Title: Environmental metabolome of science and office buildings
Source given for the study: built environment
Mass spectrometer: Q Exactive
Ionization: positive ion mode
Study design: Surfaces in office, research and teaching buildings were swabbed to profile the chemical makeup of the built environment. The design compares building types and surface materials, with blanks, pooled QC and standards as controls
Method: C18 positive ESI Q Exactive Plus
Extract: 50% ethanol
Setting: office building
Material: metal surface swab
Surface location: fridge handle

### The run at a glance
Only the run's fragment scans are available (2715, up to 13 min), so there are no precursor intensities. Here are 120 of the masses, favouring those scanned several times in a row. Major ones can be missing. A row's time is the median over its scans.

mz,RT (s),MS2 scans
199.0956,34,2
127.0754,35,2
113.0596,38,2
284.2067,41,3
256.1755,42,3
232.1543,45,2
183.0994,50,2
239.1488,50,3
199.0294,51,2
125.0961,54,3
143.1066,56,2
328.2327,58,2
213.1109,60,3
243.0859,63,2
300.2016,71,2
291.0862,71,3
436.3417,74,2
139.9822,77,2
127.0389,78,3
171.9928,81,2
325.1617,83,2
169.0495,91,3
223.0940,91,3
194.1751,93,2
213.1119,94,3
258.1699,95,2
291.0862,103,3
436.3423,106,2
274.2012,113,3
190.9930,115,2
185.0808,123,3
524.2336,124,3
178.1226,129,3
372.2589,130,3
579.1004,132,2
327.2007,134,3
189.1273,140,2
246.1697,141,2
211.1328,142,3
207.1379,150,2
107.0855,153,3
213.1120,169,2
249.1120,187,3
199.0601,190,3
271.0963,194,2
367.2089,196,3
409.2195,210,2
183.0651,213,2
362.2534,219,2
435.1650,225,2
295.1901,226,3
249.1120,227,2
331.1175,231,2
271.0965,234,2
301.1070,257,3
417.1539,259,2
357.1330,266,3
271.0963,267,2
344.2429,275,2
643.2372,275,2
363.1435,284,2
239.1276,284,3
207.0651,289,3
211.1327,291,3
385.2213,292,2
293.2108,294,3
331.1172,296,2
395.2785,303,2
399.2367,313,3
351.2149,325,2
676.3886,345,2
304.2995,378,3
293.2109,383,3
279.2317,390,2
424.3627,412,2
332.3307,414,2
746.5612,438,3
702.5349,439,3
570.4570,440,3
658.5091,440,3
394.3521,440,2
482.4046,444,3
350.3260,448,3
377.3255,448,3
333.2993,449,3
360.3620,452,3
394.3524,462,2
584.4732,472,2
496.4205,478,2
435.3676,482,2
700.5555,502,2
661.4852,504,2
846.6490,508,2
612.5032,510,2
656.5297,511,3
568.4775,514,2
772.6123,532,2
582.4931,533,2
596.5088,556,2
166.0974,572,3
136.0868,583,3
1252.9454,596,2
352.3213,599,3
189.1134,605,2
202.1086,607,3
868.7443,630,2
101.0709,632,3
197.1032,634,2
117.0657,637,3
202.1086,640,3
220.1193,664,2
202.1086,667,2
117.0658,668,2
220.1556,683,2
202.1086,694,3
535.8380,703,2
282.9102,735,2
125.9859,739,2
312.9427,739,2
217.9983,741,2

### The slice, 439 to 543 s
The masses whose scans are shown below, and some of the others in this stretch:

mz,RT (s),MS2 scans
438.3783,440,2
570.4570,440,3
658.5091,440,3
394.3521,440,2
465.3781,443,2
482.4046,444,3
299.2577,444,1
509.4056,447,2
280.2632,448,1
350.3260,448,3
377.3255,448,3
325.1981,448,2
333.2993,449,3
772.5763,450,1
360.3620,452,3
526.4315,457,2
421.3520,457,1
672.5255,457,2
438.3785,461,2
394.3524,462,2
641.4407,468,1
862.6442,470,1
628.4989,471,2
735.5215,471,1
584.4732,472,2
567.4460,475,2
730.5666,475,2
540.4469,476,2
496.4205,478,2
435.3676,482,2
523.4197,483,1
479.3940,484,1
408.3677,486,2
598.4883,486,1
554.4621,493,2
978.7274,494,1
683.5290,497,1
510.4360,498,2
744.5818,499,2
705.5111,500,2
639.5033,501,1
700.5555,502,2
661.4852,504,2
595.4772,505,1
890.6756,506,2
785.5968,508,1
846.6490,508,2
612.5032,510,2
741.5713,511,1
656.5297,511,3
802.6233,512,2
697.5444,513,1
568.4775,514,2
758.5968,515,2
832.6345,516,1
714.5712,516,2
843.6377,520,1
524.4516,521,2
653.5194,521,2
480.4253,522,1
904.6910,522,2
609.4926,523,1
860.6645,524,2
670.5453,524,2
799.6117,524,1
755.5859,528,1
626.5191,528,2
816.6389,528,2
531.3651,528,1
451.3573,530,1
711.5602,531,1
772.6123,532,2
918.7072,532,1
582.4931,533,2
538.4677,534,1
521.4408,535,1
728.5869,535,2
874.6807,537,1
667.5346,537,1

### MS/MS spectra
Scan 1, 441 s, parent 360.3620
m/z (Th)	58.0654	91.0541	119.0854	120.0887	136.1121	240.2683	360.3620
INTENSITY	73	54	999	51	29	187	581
Tentatively (4-ethylphenyl)methyl-dimethyl-tetradecylazanium, CCCCCCCCCCCCCC[N+](C)(C)Cc1ccc(CC)cc1 or a related isomer (C25H46N, [M]+). (p = 0.62).
Peak formulas, by exact mass: 58.0654: C3H8N+; 91.0541: C7H7+; 119.0854: C9H11+; 240.2683: C16H34N+; 360.3620: precursor

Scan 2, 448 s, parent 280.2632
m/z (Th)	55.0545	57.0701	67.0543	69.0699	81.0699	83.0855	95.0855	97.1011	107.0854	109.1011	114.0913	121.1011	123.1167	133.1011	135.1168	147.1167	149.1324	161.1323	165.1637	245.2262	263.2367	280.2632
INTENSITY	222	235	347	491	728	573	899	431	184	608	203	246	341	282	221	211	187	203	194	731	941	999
Ion formula C18H34NO+; adduct and structure open. (p = 1.00). Likely class: Fatty Acyls.
Peak formulas, by exact mass: 55.0545: C4H7+; 57.0701: C4H9+; 67.0543: C5H7+; 69.0699: C5H9+; 81.0699: C6H9+; 83.0855: C6H11+; 95.0855: C7H11+; 97.1011: C7H13+; 107.0854: C8H11+; 109.1011: C8H13+; 114.0913: C6H12NO+; 121.1011: C9H13+; 123.1167: C9H15+; 133.1011: C10H13+; 135.1168: C10H15+; 147.1167: C11H15+; 149.1324: C11H17+; 165.1637: C12H21+; 245.2262: C18H29+; 263.2367: C18H31O+; 280.2632: precursor

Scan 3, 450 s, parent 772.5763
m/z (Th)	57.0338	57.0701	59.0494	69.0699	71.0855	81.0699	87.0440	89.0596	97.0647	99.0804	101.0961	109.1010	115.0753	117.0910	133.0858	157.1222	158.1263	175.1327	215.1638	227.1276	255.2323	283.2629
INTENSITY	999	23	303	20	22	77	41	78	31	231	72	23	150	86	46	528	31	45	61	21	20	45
C39H82NO13+; most likely C39H78O13 as [M+NH4]+. No structure assigned. (p = 0.81).
Peak formulas, by exact mass: 57.0338: C3H5O+; 59.0494: C3H7O+; 81.0699: C6H9+; 87.0440: C4H7O2+; 89.0596: C4H9O2+; 99.0804: C6H11O+; 101.0961: C6H13O+; 115.0753: C6H11O2+; 117.0910: C6H13O2+; 133.0858: C6H13O3+; 157.1222: C9H17O2+; 175.1327: C9H19O3+; 215.1638: C12H23O3+; 283.2629: C18H35O2+
Chance of each structure for C39H78O13 [M+NH4]+: C=CCOCC(C)OCC(C)OCC(C)OCC(C)OCC(C)OCC(C)OCC(C)OCC(C)OCC(C)OCC(C)OCC(C)OCC(C)O (in silico): 0.13; C=CCOC(C)COC(C)COC(C)COC(C)COC(C)COC(C)COC(C)COC(C)COC(C)COC(C)COC(C)COC(C)CO (in silico): 0.06; other: 0.81

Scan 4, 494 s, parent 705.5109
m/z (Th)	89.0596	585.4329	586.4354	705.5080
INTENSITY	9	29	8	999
Tentatively CCCCCCCCCCCCCCCCOCCOCCOCCOCCOCCOCCOCCOCCOCCOCCO or a related isomer (C36H74O11, [M+Na]+). This ion alone may not settle the call. (p = 0.51).
Peak formulas, by exact mass: 89.0596: C4H9O2+; 585.4329: C31H62NaO8+; 705.5080: precursor

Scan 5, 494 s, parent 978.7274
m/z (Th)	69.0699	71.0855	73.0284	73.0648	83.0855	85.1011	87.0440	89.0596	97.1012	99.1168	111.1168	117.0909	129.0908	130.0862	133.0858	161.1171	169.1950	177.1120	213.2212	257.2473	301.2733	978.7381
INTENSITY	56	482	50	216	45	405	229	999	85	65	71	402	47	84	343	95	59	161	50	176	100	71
C49H104NO17+; most likely C49H100O17 as [M+NH4]+. No structure assigned. (p = 0.80).
Peak formulas, by exact mass: 69.0699: C5H9+; 71.0855: C5H11+; 73.0284: C3H5O2+; 73.0648: C4H9O+; 83.0855: C6H11+; 85.1011: C6H13+; 87.0440: C4H7O2+; 89.0596: C4H9O2+; 97.1012: C7H13+; 99.1168: C7H15+; 111.1168: C8H15+; 117.0909: C6H13O2+; 129.0908: C7H13O2+; 133.0858: C6H13O3+; 161.1171: C8H17O3+; 169.1950: C12H25+; 177.1120: C8H17O4+; 213.2212: C14H29O+; 257.2473: C16H33O2+; 301.2733: C18H37O3+; 978.7381: precursor

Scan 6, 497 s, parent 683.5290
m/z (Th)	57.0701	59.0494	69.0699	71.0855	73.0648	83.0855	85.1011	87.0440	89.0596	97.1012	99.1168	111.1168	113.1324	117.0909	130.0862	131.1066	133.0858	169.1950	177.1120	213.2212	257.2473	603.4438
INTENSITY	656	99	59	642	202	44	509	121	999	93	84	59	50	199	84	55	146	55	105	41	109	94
Comes out with scan 4, and the two masses fit one molecule, C36H74O11, as [M+Na]+ there and [M+H]+ here. That would make the ion C36H75O11+.
Peak formulas, by exact mass: 57.0701: C4H9+; 59.0494: C3H7O+; 69.0699: C5H9+; 71.0855: C5H11+; 73.0648: C4H9O+; 83.0855: C6H11+; 85.1011: C6H13+; 87.0440: C4H7O2+; 89.0596: C4H9O2+; 97.1012: C7H13+; 99.1168: C7H15+; 111.1168: C8H15+; 113.1324: C8H17+; 117.0909: C6H13O2+; 131.1066: C7H15O2+; 133.0858: C6H13O3+; 169.1950: C12H25+; 177.1120: C8H17O4+; 213.2212: C14H29O+; 257.2473: C16H33O2+
Chance of each structure for C36H74O11 [M+H]+: CCCCCCCCCCCCCCCCOCCOCCOCCOCCOCCOCCOCCOCCOCCOCCO: 0.49; CCCCCCCCCCCCCCOCC(C)OCC(C)OCCOCCOCCOCCOCCOCCOCCOCCO (in silico): 0.03; other: 0.48

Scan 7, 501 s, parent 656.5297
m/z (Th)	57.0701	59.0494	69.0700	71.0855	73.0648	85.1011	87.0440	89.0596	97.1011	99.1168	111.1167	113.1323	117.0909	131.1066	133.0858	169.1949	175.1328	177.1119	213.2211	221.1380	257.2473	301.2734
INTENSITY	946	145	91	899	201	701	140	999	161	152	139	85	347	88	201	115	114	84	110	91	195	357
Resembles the [M+NH4]+ spectrum of Polidocanol (CCCCCCCCCCCCOCCOCCOCCOCCOCCOCCOCCOCCOCCO, m/z 600.4681); the precursor differs by +C4H8. That gives C34H70O10 ([M+NH4]+). Probably C4H8 more (longer chain); the site is not known. The scaffold is a hypothesis.
Peak formulas, by exact mass: 57.0701: C4H9+; 69.0700: C5H9+; 71.0855: C5H11+; 73.0648: C4H9O+; 85.1011: C6H13+; 87.0440: C4H7O2+; 97.1011: C7H13+; 99.1168: C7H15+; 111.1167: C8H15+; 113.1323: C8H17+; 117.0909: C6H13O2+; 169.1949: C12H25+; 213.2211: C14H29O+; 257.2473: C16H33O2+; 301.2734: C18H37O3+

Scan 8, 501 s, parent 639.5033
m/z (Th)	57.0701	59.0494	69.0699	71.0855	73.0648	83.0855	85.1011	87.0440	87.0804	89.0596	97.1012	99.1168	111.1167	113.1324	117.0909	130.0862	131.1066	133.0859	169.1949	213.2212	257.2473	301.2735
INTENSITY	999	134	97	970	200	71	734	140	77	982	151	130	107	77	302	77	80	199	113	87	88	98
C34H71O10+; most likely C34H70O10 as [M+H]+. No structure assigned. (p = 0.97).
Peak formulas, by exact mass: 57.0701: C4H9+; 59.0494: C3H7O+; 69.0699: C5H9+; 71.0855: C5H11+; 73.0648: C4H9O+; 83.0855: C6H11+; 85.1011: C6H13+; 87.0440: C4H7O2+; 87.0804: C5H11O+; 97.1012: C7H13+; 99.1168: C7H15+; 111.1167: C8H15+; 113.1324: C8H17+; 117.0909: C6H13O2+; 131.1066: C7H15O2+; 169.1949: C12H25+; 213.2212: C14H29O+; 257.2473: C16H33O2+; 301.2735: C18H37O3+
Chance of each structure for C34H70O10 [M+H]+: CCCCCCCCCCCCOCC(C)OCC(C)OCC(C)OCC(C)OCCOCCOCCOCCOCCO: 0.10; CCCCCCCCCCCCCCCCOCCOCCOCCOCCOCCOCCOCCOCCOCCO: 0.04; other: 0.86

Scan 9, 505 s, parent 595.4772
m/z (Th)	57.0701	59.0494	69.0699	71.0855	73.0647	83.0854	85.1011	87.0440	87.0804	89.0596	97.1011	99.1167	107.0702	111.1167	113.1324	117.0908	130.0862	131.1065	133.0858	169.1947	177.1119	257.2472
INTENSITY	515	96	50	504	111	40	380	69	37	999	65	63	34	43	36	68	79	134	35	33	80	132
Ion formula C32H67O9+; adduct and structure open. (p = 1.00). Likely class: Organooxygen compounds.
Peak formulas, by exact mass: 57.0701: C4H9+; 59.0494: C3H7O+; 69.0699: C5H9+; 71.0855: C5H11+; 73.0647: C4H9O+; 85.1011: C6H13+; 87.0440: C4H7O2+; 97.1011: C7H13+; 99.1167: C7H15+; 111.1167: C8H15+; 117.0908: C6H13O2+; 131.1065: C7H15O2+; 257.2472: C16H33O2+

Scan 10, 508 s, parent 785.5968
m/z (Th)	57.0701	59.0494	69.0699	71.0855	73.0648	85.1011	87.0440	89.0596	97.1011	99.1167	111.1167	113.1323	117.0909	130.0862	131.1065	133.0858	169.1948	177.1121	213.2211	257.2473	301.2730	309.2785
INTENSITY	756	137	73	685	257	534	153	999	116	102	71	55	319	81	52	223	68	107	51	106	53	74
Ion formula C41H85O13+; adduct and structure open. (p = 0.93).
Peak formulas, by exact mass: 57.0701: C4H9+; 59.0494: C3H7O+; 69.0699: C5H9+; 71.0855: C5H11+; 73.0648: C4H9O+; 85.1011: C6H13+; 87.0440: C4H7O2+; 89.0596: C4H9O2+; 97.1011: C7H13+; 99.1167: C7H15+; 111.1167: C8H15+; 113.1323: C8H17+; 117.0909: C6H13O2+; 131.1065: C7H15O2+; 133.0858: C6H13O3+; 169.1948: C12H25+; 177.1121: C8H17O4+; 213.2211: C14H29O+; 257.2473: C16H33O2+; 301.2730: C18H37O3+; 309.2785: C20H37O2+

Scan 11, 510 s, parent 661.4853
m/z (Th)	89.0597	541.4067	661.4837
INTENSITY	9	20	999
Comes out with scan 8, and the two masses fit one molecule, C34H70O10, as [M+H]+ there and [M+Na]+ here. That would make the ion C34H70NaO10+.
Peak formulas, by exact mass: 541.4067: C29H58NaO7+; 661.4837: precursor

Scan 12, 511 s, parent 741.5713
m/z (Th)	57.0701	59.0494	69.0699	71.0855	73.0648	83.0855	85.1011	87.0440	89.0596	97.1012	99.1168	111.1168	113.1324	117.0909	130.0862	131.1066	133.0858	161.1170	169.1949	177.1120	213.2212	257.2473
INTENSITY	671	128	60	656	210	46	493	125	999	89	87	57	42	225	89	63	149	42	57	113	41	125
Ion formula probably C39H81O12+. This ion alone may not settle the call. (p = 0.88).
Peak formulas, by exact mass: 57.0701: C4H9+; 59.0494: C3H7O+; 69.0699: C5H9+; 71.0855: C5H11+; 73.0648: C4H9O+; 83.0855: C6H11+; 85.1011: C6H13+; 87.0440: C4H7O2+; 89.0596: C4H9O2+; 97.1012: C7H13+; 99.1168: C7H15+; 111.1168: C8H15+; 113.1324: C8H17+; 117.0909: C6H13O2+; 131.1066: C7H15O2+; 133.0858: C6H13O3+; 161.1170: C8H17O3+; 169.1949: C12H25+; 177.1120: C8H17O4+; 213.2212: C14H29O+; 257.2473: C16H33O2+

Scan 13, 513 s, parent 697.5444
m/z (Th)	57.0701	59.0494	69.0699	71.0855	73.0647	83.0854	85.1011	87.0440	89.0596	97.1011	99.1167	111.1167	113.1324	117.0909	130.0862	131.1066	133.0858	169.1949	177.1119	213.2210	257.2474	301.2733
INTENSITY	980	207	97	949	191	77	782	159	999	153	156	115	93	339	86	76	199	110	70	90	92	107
Ion formula probably C37H77O11+. This ion alone may not settle the call. (p = 0.77).
Peak formulas, by exact mass: 57.0701: C4H9+; 59.0494: C3H7O+; 69.0699: C5H9+; 71.0855: C5H11+; 73.0647: C4H9O+; 83.0854: C6H11+; 85.1011: C6H13+; 87.0440: C4H7O2+; 97.1011: C7H13+; 99.1167: C7H15+; 111.1167: C8H15+; 113.1324: C8H17+; 117.0909: C6H13O2+; 131.1066: C7H15O2+; 169.1949: C12H25+; 213.2210: C14H29O+; 257.2474: C16H33O2+; 301.2733: C18H37O3+

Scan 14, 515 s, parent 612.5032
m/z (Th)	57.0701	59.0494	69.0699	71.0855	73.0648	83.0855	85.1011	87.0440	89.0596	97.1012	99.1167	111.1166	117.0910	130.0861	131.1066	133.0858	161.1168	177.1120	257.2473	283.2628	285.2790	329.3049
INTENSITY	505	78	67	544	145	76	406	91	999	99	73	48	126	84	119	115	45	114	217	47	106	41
Tentatively CCCCCCCCCCCCOCCOCCOCCOCCOCCOCCOCCOCCOCCCC or a related isomer (C32H66O9, [M+NH4]+). (p = 0.63).
Peak formulas, by exact mass: 57.0701: C4H9+; 59.0494: C3H7O+; 69.0699: C5H9+; 71.0855: C5H11+; 73.0648: C4H9O+; 83.0855: C6H11+; 85.1011: C6H13+; 87.0440: C4H7O2+; 97.1012: C7H13+; 99.1167: C7H15+; 111.1166: C8H15+; 117.0910: C6H13O2+; 131.1066: C7H15O2+; 161.1168: C8H17O3+; 257.2473: C16H33O2+; 283.2628: C18H35O2+; 285.2790: C18H37O2+; 329.3049: C20H41O3+

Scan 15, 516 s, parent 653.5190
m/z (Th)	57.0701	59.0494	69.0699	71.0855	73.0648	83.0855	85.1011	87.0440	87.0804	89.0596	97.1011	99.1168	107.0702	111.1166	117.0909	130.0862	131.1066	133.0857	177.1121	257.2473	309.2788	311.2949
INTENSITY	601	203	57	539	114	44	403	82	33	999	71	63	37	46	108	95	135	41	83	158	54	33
Ion formula C35H73O10+; adduct and structure open. (p = 0.97). Likely class: Organooxygen compounds.
Peak formulas, by exact mass: 57.0701: C4H9+; 59.0494: C3H7O+; 69.0699: C5H9+; 71.0855: C5H11+; 73.0648: C4H9O+; 83.0855: C6H11+; 85.1011: C6H13+; 87.0440: C4H7O2+; 97.1011: C7H13+; 99.1168: C7H15+; 111.1166: C8H15+; 117.0909: C6H13O2+; 131.1066: C7H15O2+; 257.2473: C16H33O2+; 309.2788: C20H37O2+

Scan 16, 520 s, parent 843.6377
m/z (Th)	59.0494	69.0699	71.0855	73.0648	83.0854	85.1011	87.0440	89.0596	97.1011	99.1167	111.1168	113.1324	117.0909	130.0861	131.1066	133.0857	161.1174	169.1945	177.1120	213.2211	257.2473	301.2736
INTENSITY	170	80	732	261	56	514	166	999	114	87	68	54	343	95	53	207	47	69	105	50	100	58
Tentatively CCCCCCCCCCCCCCCCCCOCCOCCOCCOCCOCCOCCOCCOCCOCCOCCOCCOCCOCCO or a related isomer (C44H90O14, [M+H]+). (p = 0.52).
Peak formulas, by exact mass: 59.0494: C3H7O+; 69.0699: C5H9+; 71.0855: C5H11+; 73.0648: C4H9O+; 83.0854: C6H11+; 85.1011: C6H13+; 87.0440: C4H7O2+; 89.0596: C4H9O2+; 97.1011: C7H13+; 99.1167: C7H15+; 111.1168: C8H15+; 113.1324: C8H17+; 117.0909: C6H13O2+; 131.1066: C7H15O2+; 133.0857: C6H13O3+; 161.1174: C8H17O3+; 169.1945: C12H25+; 177.1120: C8H17O4+; 213.2211: C14H29O+; 257.2473: C16H33O2+; 301.2736: C18H37O3+
Chance of each structure for C44H90O14 [M+H]+: CCCCCCCCCCCCCCCCCCOCCOCCOCCOCCOCCOCCOCCOCCOCCOCCOCCOCCOCCO: 0.11; CCCCCCCCCCCCOCCOCCOCCOCCOCCOCCOCCOCCOCCOCCOCCOCCOCCOCCCCCC (in silico): 0.04; other: 0.85

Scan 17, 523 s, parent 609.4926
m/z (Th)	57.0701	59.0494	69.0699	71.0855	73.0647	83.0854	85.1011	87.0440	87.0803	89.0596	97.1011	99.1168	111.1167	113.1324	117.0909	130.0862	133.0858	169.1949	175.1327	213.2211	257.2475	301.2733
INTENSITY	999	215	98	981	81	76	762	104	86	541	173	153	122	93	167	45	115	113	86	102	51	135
Tentatively CCCCCCCCCCCCOCC(C)OCC(C)OCC(C)OCC(C)OCC(C)OCCOCCOCCO or a related isomer (C33H68O9, [M+H]+). (p = 0.52).
Peak formulas, by exact mass: 57.0701: C4H9+; 59.0494: C3H7O+; 69.0699: C5H9+; 71.0855: C5H11+; 73.0647: C4H9O+; 83.0854: C6H11+; 85.1011: C6H13+; 87.0440: C4H7O2+; 87.0803: C5H11O+; 97.1011: C7H13+; 99.1168: C7H15+; 111.1167: C8H15+; 113.1324: C8H17+; 117.0909: C6H13O2+; 169.1949: C12H25+; 175.1327: C9H19O3+; 213.2211: C14H29O+; 257.2475: C16H33O2+; 301.2733: C18H37O3+
Chance of each structure for C33H68O9 [M+H]+: CCCCCCCCCCCCOCC(C)OCC(C)OCC(C)OCC(C)OCC(C)OCCOCCOCCO: 0.36; other: 0.64

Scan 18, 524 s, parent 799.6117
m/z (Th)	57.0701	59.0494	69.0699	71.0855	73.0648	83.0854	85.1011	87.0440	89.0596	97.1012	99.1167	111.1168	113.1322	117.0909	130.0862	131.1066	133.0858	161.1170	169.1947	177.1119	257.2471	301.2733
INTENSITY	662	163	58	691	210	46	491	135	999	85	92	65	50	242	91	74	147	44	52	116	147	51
Ion formula probably C42H87O13+. (p = 0.76).
Peak formulas, by exact mass: 57.0701: C4H9+; 59.0494: C3H7O+; 69.0699: C5H9+; 71.0855: C5H11+; 73.0648: C4H9O+; 83.0854: C6H11+; 85.1011: C6H13+; 87.0440: C4H7O2+; 89.0596: C4H9O2+; 97.1012: C7H13+; 99.1167: C7H15+; 111.1168: C8H15+; 113.1322: C8H17+; 117.0909: C6H13O2+; 131.1066: C7H15O2+; 133.0858: C6H13O3+; 161.1170: C8H17O3+; 169.1947: C12H25+; 177.1119: C8H17O4+; 257.2471: C16H33O2+; 301.2733: C18H37O3+

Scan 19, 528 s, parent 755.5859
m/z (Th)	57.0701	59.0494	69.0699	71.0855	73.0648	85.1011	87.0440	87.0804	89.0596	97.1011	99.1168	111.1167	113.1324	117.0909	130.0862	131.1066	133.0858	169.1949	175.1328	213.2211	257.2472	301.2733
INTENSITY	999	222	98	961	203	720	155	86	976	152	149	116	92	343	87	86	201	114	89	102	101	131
Ion formula probably C40H83O12+. This ion alone may not settle the call. (p = 0.56).
Peak formulas, by exact mass: 57.0701: C4H9+; 59.0494: C3H7O+; 69.0699: C5H9+; 71.0855: C5H11+; 73.0648: C4H9O+; 85.1011: C6H13+; 87.0440: C4H7O2+; 87.0804: C5H11O+; 89.0596: C4H9O2+; 97.1011: C7H13+; 99.1168: C7H15+; 111.1167: C8H15+; 113.1324: C8H17+; 117.0909: C6H13O2+; 131.1066: C7H15O2+; 133.0858: C6H13O3+; 169.1949: C12H25+; 175.1328: C9H19O3+; 213.2211: C14H29O+; 257.2472: C16H33O2+; 301.2733: C18H37O3+

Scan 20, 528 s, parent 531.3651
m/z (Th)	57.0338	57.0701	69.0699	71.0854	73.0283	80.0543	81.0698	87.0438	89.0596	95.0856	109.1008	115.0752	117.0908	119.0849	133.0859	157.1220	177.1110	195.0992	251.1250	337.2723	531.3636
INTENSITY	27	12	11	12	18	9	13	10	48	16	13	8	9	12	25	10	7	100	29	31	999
C30H52NaO6+; most likely C30H52O6 as [M+Na]+. No structure assigned. (p = 0.96).
Peak formulas, by exact mass: 57.0338: C3H5O+; 57.0701: C4H9+; 69.0699: C5H9+; 71.0854: C5H11+; 73.0283: C3H5O2+; 81.0698: C6H9+; 87.0438: C4H7O2+; 95.0856: C7H11+; 109.1008: C8H13+; 115.0752: C6H11O2+; 117.0908: C6H13O2+; 119.0849: C9H11+; 157.1220: C9H17O2+; 195.0992: C9H16NaO3+; 251.1250: C12H20NaO4+; 337.2723: C21H37O3+; 531.3636: precursor

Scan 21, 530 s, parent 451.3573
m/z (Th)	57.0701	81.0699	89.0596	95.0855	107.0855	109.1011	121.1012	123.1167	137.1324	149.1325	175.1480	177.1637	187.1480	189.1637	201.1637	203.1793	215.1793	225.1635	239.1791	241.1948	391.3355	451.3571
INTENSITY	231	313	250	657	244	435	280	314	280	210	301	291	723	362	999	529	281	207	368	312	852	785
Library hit: methyl betulonate; C31H48O3; [M+H-H2O]+; C12CCC3(C)C(CCC4C5C(C(=C)C)CCC5(C(=O)OC)CCC43C)C1(C)CCC(=O)C2(C)C.
Peak formulas, by exact mass: 81.0699: C6H9+; 95.0855: C7H11+; 107.0855: C8H11+; 109.1011: C8H13+; 121.1012: C9H13+; 123.1167: C9H15+; 137.1324: C10H17+; 149.1325: C11H17+; 175.1480: C13H19+; 177.1637: C13H21+; 187.1480: C14H19+; 189.1637: C14H21+; 201.1637: C15H21+; 203.1793: C15H23+; 215.1793: C16H23+; 239.1791: C18H23+; 241.1948: C18H25+; 391.3355: C29H43+; 451.3571: precursor

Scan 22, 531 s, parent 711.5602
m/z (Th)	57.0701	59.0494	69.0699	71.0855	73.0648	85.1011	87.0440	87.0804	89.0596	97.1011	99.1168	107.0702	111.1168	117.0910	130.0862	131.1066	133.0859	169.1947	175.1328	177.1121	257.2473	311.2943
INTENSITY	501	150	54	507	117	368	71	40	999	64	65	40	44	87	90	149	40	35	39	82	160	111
Ion formula probably C38H79O11+. (p = 0.77).
Peak formulas, by exact mass: 57.0701: C4H9+; 59.0494: C3H7O+; 69.0699: C5H9+; 71.0855: C5H11+; 73.0648: C4H9O+; 85.1011: C6H13+; 87.0440: C4H7O2+; 87.0804: C5H11O+; 97.1011: C7H13+; 99.1168: C7H15+; 107.0702: C4H11O3+; 111.1168: C8H15+; 117.0910: C6H13O2+; 131.1066: C7H15O2+; 257.2473: C16H33O2+; 311.2943: C20H39O2+

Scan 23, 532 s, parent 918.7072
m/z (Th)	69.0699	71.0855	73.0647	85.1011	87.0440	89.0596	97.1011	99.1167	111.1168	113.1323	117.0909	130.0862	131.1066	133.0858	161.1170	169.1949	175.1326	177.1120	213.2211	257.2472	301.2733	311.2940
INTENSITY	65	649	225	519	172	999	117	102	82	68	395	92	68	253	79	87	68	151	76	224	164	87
Fragments with one fitting formula: 169.1949 C12H25+, 161.1170 C8H17O3+, 133.0858 C6H13O3+, 131.1066 C7H15O2+, 130.0862 C6H12NO2+, 117.0909 C6H13O2+, 113.1323 C8H17+, 111.1168 C8H15+, 99.1167 C7H15+, 97.1011 C7H13+, 89.0596 C4H9O2+, 87.0440 C4H7O2+, 85.1011 C6H13+, 73.0647 C4H9O+, 71.0855 C5H11+, 69.0699 C5H9+. Commonly read as 133.0858 (polyethylene glycol unit), 89.0596 (polyethylene glycol unit), though other structures fit. No formula scored well. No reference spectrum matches.

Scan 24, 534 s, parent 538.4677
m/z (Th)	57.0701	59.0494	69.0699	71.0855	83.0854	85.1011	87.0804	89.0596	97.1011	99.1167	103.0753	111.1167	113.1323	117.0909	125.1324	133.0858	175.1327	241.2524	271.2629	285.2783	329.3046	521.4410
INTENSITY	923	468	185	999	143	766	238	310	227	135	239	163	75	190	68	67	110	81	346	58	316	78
Tentatively CCCCCCCCCCCCCOCC(C)OCC(C)OCC(C)OCC(C)OCCOCCO or a related isomer (C29H60O7, [M+NH4]+). (p = 0.50).
Peak formulas, by exact mass: 57.0701: C4H9+; 59.0494: C3H7O+; 69.0699: C5H9+; 71.0855: C5H11+; 83.0854: C6H11+; 85.1011: C6H13+; 87.0804: C5H11O+; 97.1011: C7H13+; 99.1167: C7H15+; 103.0753: C5H11O2+; 111.1167: C8H15+; 113.1323: C8H17+; 117.0909: C6H13O2+; 125.1324: C9H17+; 175.1327: C9H19O3+; 241.2524: C16H33O+; 271.2629: C17H35O2+; 285.2783: C18H37O2+; 521.4410: C29H61O7+

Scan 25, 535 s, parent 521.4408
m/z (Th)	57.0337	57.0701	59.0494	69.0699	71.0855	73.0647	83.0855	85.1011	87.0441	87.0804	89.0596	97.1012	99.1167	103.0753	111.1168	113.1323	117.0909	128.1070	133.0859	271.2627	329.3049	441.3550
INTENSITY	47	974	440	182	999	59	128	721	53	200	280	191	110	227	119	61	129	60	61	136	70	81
Elutes with scan 24, and together they fit one molecule, C29H60O7, as [M+NH4]+ there and [M+H]+ here. So this ion is probably C29H61O7+.
Peak formulas, by exact mass: 57.0337: C3H5O+; 57.0701: C4H9+; 59.0494: C3H7O+; 69.0699: C5H9+; 71.0855: C5H11+; 73.0647: C4H9O+; 83.0855: C6H11+; 85.1011: C6H13+; 87.0441: C4H7O2+; 87.0804: C5H11O+; 97.1012: C7H13+; 99.1167: C7H15+; 103.0753: C5H11O2+; 111.1168: C8H15+; 113.1323: C8H17+; 117.0909: C6H13O2+; 271.2627: C17H35O2+; 329.3049: C20H41O3+
Chance of each structure for C29H60O7 [M+H]+: CCCCCCCCCCCCCOCC(C)OCC(C)OCC(C)OCC(C)OCCOCCO: 0.09; CCCCCCCCCCCCCCOCC(C)OCC(C)OCC(C)OCCOCCOCCO: 0.06; CCCCCCCCCCCCCCCOCC(C)OCC(C)OCCOCCOCCOCCO: 0.05; other: 0.80

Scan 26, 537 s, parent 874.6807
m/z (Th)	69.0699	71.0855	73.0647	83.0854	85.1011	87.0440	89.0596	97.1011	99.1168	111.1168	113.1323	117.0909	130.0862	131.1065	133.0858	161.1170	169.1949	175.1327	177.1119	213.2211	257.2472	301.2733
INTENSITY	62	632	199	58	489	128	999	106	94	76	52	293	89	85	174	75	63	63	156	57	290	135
C45H96NO14+; most likely C45H92O14 as [M+NH4]+. No structure assigned. (p = 0.71).
Peak formulas, by exact mass: 69.0699: C5H9+; 71.0855: C5H11+; 73.0647: C4H9O+; 83.0854: C6H11+; 85.1011: C6H13+; 87.0440: C4H7O2+; 89.0596: C4H9O2+; 97.1011: C7H13+; 99.1168: C7H15+; 111.1168: C8H15+; 113.1323: C8H17+; 117.0909: C6H13O2+; 131.1065: C7H15O2+; 133.0858: C6H13O3+; 161.1170: C8H17O3+; 169.1949: C12H25+; 175.1327: C9H19O3+; 177.1119: C8H17O4+; 213.2211: C14H29O+; 257.2472: C16H33O2+; 301.2733: C18H37O3+

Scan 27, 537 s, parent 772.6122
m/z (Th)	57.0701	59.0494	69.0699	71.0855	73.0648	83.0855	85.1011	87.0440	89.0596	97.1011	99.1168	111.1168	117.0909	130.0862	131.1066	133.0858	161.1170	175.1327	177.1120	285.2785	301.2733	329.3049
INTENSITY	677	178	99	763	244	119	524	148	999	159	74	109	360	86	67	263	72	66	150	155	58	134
Tentatively CCCCCCCCCCCCCCCCCCOCCOCCOCCOCCOCCOCCOCCOCCOCCOCCOCCO or a related isomer (C40H82O12, [M+NH4]+). (p = 0.56).
Peak formulas, by exact mass: 57.0701: C4H9+; 59.0494: C3H7O+; 69.0699: C5H9+; 71.0855: C5H11+; 73.0648: C4H9O+; 83.0855: C6H11+; 85.1011: C6H13+; 87.0440: C4H7O2+; 89.0596: C4H9O2+; 97.1011: C7H13+; 99.1168: C7H15+; 111.1168: C8H15+; 117.0909: C6H13O2+; 131.1066: C7H15O2+; 133.0858: C6H13O3+; 161.1170: C8H17O3+; 175.1327: C9H19O3+; 177.1120: C8H17O4+; 285.2785: C18H37O2+; 301.2733: C18H37O3+; 329.3049: C20H41O3+

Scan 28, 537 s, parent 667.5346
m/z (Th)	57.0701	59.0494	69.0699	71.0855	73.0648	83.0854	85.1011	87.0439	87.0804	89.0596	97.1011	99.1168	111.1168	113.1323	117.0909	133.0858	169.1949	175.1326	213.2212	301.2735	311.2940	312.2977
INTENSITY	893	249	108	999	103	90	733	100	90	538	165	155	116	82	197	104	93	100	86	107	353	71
Tentatively CCCCCCCCCCCCCCCCCCOCCOCCOCCOCCOCCOCCOCCOCCOCCO or a related isomer (C36H74O10, [M+H]+). (p = 0.51).
Peak formulas, by exact mass: 57.0701: C4H9+; 59.0494: C3H7O+; 69.0699: C5H9+; 71.0855: C5H11+; 73.0648: C4H9O+; 83.0854: C6H11+; 85.1011: C6H13+; 87.0439: C4H7O2+; 87.0804: C5H11O+; 97.1011: C7H13+; 99.1168: C7H15+; 111.1168: C8H15+; 113.1323: C8H17+; 117.0909: C6H13O2+; 169.1949: C12H25+; 175.1326: C9H19O3+; 213.2212: C14H29O+; 301.2735: C18H37O3+; 311.2940: C20H39O2+

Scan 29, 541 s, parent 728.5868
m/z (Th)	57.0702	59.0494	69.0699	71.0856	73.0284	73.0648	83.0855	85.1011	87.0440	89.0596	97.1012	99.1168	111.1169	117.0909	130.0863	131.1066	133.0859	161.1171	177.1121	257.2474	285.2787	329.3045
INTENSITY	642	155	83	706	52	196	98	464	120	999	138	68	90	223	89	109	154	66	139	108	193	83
Tentatively CCCCCCCCCCCCCCCCCCOCCOCCOCCOCCOCCOCCOCCOCCOCCOCCO or a related isomer (C38H78O11, [M+NH4]+). (p = 0.67).
Peak formulas, by exact mass: 57.0702: C4H9+; 59.0494: C3H7O+; 69.0699: C5H9+; 71.0856: C5H11+; 73.0284: C3H5O2+; 73.0648: C4H9O+; 83.0855: C6H11+; 85.1011: C6H13+; 87.0440: C4H7O2+; 97.1012: C7H13+; 99.1168: C7H15+; 111.1169: C8H15+; 117.0909: C6H13O2+; 131.1066: C7H15O2+; 161.1171: C8H17O3+; 257.2474: C16H33O2+; 285.2787: C18H37O2+; 329.3045: C20H41O3+

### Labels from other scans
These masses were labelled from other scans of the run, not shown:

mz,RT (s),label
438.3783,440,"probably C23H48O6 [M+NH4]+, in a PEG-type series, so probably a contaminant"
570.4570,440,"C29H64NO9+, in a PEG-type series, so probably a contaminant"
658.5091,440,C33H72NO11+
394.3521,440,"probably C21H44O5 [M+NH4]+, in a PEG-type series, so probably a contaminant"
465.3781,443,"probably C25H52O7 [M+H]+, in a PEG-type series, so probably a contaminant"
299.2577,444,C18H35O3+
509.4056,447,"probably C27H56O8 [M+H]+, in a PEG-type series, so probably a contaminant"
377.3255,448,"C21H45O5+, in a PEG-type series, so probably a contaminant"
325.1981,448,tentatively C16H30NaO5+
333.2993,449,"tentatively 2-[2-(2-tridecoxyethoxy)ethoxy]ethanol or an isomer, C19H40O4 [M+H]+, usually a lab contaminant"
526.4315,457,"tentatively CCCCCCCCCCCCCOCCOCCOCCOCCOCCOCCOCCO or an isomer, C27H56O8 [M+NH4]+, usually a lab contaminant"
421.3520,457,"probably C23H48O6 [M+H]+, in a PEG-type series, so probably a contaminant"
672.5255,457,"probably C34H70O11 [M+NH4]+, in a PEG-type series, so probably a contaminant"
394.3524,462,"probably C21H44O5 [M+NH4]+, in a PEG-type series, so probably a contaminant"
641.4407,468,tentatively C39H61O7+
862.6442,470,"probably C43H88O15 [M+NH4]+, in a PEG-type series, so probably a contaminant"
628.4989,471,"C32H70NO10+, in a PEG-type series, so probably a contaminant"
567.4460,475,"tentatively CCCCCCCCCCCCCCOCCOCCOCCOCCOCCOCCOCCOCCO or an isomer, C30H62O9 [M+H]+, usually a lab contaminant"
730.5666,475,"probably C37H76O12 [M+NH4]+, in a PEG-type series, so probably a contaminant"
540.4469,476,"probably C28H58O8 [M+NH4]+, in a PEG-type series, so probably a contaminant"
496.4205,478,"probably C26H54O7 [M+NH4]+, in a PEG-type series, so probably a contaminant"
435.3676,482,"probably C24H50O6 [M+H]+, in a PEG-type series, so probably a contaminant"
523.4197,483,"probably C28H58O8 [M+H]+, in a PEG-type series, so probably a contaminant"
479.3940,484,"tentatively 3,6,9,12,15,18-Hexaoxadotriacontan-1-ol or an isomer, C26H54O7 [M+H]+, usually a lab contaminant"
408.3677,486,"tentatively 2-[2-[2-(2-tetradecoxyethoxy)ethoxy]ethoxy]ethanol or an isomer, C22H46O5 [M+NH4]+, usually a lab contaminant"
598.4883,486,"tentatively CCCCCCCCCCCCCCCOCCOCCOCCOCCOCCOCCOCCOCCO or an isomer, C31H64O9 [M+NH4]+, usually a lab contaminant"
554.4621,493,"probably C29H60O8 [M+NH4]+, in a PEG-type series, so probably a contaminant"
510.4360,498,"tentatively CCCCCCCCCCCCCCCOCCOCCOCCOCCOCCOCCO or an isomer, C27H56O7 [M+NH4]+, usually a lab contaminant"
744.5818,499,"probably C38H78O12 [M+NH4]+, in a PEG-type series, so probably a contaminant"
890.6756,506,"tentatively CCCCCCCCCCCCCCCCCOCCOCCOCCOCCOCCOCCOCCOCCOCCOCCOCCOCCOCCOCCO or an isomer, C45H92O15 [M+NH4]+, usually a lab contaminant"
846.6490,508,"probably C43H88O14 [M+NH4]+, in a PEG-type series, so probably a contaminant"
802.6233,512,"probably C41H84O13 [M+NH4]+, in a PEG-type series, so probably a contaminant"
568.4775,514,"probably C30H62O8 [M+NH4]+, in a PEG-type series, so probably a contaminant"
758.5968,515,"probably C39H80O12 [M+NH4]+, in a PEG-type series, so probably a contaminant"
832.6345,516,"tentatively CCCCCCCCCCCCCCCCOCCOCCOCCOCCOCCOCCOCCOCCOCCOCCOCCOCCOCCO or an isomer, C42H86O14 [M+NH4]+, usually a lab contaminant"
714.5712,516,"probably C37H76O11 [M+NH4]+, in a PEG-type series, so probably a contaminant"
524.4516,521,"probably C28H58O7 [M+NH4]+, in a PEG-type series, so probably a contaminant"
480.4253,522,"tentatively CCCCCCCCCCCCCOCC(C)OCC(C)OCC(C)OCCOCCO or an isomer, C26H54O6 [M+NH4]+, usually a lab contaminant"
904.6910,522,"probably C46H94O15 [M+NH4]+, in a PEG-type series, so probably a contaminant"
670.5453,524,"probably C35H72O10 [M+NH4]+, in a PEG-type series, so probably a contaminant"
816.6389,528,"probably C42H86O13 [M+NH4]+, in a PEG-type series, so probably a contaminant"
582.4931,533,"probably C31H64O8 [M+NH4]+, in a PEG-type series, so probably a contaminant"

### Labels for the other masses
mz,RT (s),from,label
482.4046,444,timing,"probably [M+NH4]+ of the molecule that gives 465.3781 (C25H52O7), in a PEG-type series, so probably a contaminant"
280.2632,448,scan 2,C18H34NO+
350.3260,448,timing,"probably [M+NH4]+ of the molecule that gives 333.2993 (tentatively 2-[2-(2-tridecoxyethoxy)ethoxy]ethanol or an isomer), usually a lab contaminant"
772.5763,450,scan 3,probably C39H78O13 [M+NH4]+
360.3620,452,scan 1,"tentatively (4-ethylphenyl)methyl-dimethyl-tetradecylazanium or an isomer, C25H46N [M]+, usually a lab contaminant"
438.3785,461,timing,"probably [M+NH4]+ of the molecule that gives 421.3520 (C23H48O6), in a PEG-type series, so probably a contaminant"
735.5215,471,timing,"probably [M+Na]+ of the molecule that gives 730.5666 (C37H76O12), in a PEG-type series, so probably a contaminant"
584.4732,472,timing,"probably [M+NH4]+ of the molecule that gives 567.4460 (tentatively CCCCCCCCCCCCCCOCCOCCOCCOCCOCCOCCOCCOCCO or an isomer), usually a lab contaminant"
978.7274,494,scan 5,"probably C49H100O17 [M+NH4]+, in a PEG-type series, so probably a contaminant"
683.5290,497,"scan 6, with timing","probably [M+H]+ of the molecule that gives 705.5111 (C36H74O11), usually a lab contaminant"
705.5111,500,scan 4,"tentatively CCCCCCCCCCCCCCCCOCCOCCOCCOCCOCCOCCOCCOCCOCCOCCO or an isomer, C36H74O11 [M+Na]+, usually a lab contaminant"
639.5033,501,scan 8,probably C34H70O10 [M+H]+
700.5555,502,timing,"probably [M+NH4]+ of the molecule that gives 705.5111 (C36H74O11), usually a lab contaminant"
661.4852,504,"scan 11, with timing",probably [M+Na]+ of the molecule that gives 639.5033 (C34H70O10)
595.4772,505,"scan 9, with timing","probably [M+H]+ of the molecule that gives 612.5032 (tentatively CCCCCCCCCCCCOCCOCCOCCOCCOCCOCCOCCOCCOCCCC or an isomer), usually a lab contaminant"
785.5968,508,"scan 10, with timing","probably [M+H]+ of the molecule that gives 802.6233 (C41H84O13), in a PEG-type series, so probably a contaminant"
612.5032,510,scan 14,"tentatively CCCCCCCCCCCCOCCOCCOCCOCCOCCOCCOCCOCCOCCCC or an isomer, C32H66O9 [M+NH4]+, usually a lab contaminant"
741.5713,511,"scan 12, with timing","probably [M+H]+ of the molecule that gives 758.5968 (C39H80O12), in a PEG-type series, so probably a contaminant"
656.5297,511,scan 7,"probably C34H70O10 [M+NH4]+, in a PEG-type series, so probably a contaminant"
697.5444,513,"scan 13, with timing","probably [M+H]+ of the molecule that gives 714.5712 (C37H76O11), in a PEG-type series, so probably a contaminant"
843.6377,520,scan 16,"tentatively CCCCCCCCCCCCCCCCCCOCCOCCOCCOCCOCCOCCOCCOCCOCCOCCOCCOCCOCCO or an isomer, C44H90O14 [M+H]+, usually a lab contaminant"
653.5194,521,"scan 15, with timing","probably [M+H]+ of the molecule that gives 670.5453 (C35H72O10), in a PEG-type series, so probably a contaminant"
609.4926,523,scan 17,"tentatively CCCCCCCCCCCCOCC(C)OCC(C)OCC(C)OCC(C)OCC(C)OCCOCCOCCO or an isomer, C33H68O9 [M+H]+, usually a lab contaminant"
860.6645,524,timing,"probably [M+NH4]+ of the molecule that gives 843.6377 (C44H90O14), usually a lab contaminant"
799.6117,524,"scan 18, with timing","probably [M+H]+ of the molecule that gives 816.6389 (C42H86O13), in a PEG-type series, so probably a contaminant"
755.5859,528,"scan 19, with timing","probably [M+H]+ of the molecule that gives 772.6123 (C40H82O12), usually a lab contaminant"
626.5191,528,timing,"probably [M+NH4]+ of the molecule that gives 609.4926 (C33H68O9), usually a lab contaminant"
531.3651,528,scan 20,probably C30H52O6 [M+Na]+
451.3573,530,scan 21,"putatively methyl betulonate, C31H48O3 [M+H-H2O]+"
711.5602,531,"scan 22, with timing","probably [M+H]+ of the molecule that gives 728.5869 (C38H78O11), usually a lab contaminant"
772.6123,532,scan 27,"tentatively CCCCCCCCCCCCCCCCCCOCCOCCOCCOCCOCCOCCOCCOCCOCCOCCOCCO or an isomer, C40H82O12 [M+NH4]+, usually a lab contaminant"
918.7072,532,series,"likely an ethoxylated polymer, in a series 44.026 Da apart in neutral mass"
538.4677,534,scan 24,"tentatively CCCCCCCCCCCCCOCC(C)OCC(C)OCC(C)OCC(C)OCCOCCO or an isomer, C29H60O7 [M+NH4]+, usually a lab contaminant"
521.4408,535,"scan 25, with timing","probably [M+H]+ of the molecule that gives 538.4677 (tentatively CCCCCCCCCCCCCOCC(C)OCC(C)OCC(C)OCC(C)OCCOCCO or an isomer), usually a lab contaminant"
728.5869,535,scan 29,"tentatively CCCCCCCCCCCCCCCCCCOCCOCCOCCOCCOCCOCCOCCOCCOCCOCCO or an isomer, C38H78O11 [M+NH4]+, usually a lab contaminant"
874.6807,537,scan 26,"probably C45H92O14 [M+NH4]+, in a PEG-type series, so probably a contaminant"
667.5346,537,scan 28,"tentatively CCCCCCCCCCCCCCCCCCOCCOCCOCCOCCOCCOCCOCCOCCOCCO or an isomer, C36H74O10 [M+H]+, usually a lab contaminant"

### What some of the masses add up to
- At 443 s, 2 masses probably come from one molecule, C25H52O7, in a PEG-type series, so probably a contaminant: 465.3781 [M+H]+ and 482.4046 [M+NH4]+.
- At 449 s, 2 masses probably come from one molecule, tentatively 2-[2-(2-tridecoxyethoxy)ethoxy]ethanol or an isomer (C19H40O4), usually a lab contaminant: 333.2993 [M+H]+ and 350.3260 [M+NH4]+.
- At 457 s, 2 masses probably come from one molecule, C23H48O6, in a PEG-type series, so probably a contaminant: 421.3520 [M+H]+ and 438.3785 [M+NH4]+.
- At 475 s, 2 masses probably come from one molecule, tentatively CCCCCCCCCCCCCCOCCOCCOCCOCCOCCOCCOCCOCCO or an isomer (C30H62O9), usually a lab contaminant: 567.4460 [M+H]+ and 584.4732 [M+NH4]+.
- At 475 s, 2 masses probably come from one molecule, C37H76O12, in a PEG-type series, so probably a contaminant: 730.5666 [M+NH4]+ and 735.5215 [M+Na]+.
- At 500 s, 3 masses probably come from one molecule, tentatively CCCCCCCCCCCCCCCCOCCOCCOCCOCCOCCOCCOCCOCCOCCOCCO or an isomer (C36H74O11), usually a lab contaminant: 705.5111 [M+Na]+, 683.5290 [M+H]+ and 700.5555 [M+NH4]+.
- At 501 s, 2 masses probably come from one molecule, C34H70O10: 639.5033 [M+H]+ and 661.4852 [M+Na]+.
- At 510 s, 2 masses probably come from one molecule, tentatively CCCCCCCCCCCCOCCOCCOCCOCCOCCOCCOCCOCCOCCCC or an isomer (C32H66O9), usually a lab contaminant: 612.5032 [M+NH4]+ and 595.4772 [M+H]+.
- At 512 s, 2 masses probably come from one molecule, C41H84O13, in a PEG-type series, so probably a contaminant: 802.6233 [M+NH4]+ and 785.5968 [M+H]+.
- At 515 s, 2 masses probably come from one molecule, C39H80O12, in a PEG-type series, so probably a contaminant: 758.5968 [M+NH4]+ and 741.5713 [M+H]+.
- At 516 s, 2 masses probably come from one molecule, C37H76O11, in a PEG-type series, so probably a contaminant: 714.5712 [M+NH4]+ and 697.5444 [M+H]+.
- At 520 s, 2 masses probably come from one molecule, tentatively CCCCCCCCCCCCCCCCCCOCCOCCOCCOCCOCCOCCOCCOCCOCCOCCOCCOCCOCCO or an isomer (C44H90O14), usually a lab contaminant: 843.6377 [M+H]+ and 860.6645 [M+NH4]+.
- At 523 s, 2 masses probably come from one molecule, tentatively CCCCCCCCCCCCOCC(C)OCC(C)OCC(C)OCC(C)OCC(C)OCCOCCOCCO or an isomer (C33H68O9), usually a lab contaminant: 609.4926 [M+H]+ and 626.5191 [M+NH4]+.
- At 524 s, 2 masses probably come from one molecule, C35H72O10, in a PEG-type series, so probably a contaminant: 670.5453 [M+NH4]+ and 653.5194 [M+H]+.
- At 528 s, 2 masses probably come from one molecule, C42H86O13, in a PEG-type series, so probably a contaminant: 816.6389 [M+NH4]+ and 799.6117 [M+H]+.
- At 532 s, 2 masses probably come from one molecule, tentatively CCCCCCCCCCCCCCCCCCOCCOCCOCCOCCOCCOCCOCCOCCOCCOCCOCCO or an isomer (C40H82O12), usually a lab contaminant: 772.6123 [M+NH4]+ and 755.5859 [M+H]+.
- At 534 s, 2 masses probably come from one molecule, tentatively CCCCCCCCCCCCCOCC(C)OCC(C)OCC(C)OCC(C)OCCOCCO or an isomer (C29H60O7), usually a lab contaminant: 538.4677 [M+NH4]+ and 521.4408 [M+H]+.
- At 535 s, 2 masses probably come from one molecule, tentatively CCCCCCCCCCCCCCCCCCOCCOCCOCCOCCOCCOCCOCCOCCOCCOCCO or an isomer (C38H78O11), usually a lab contaminant: 728.5869 [M+NH4]+ and 711.5602 [M+H]+.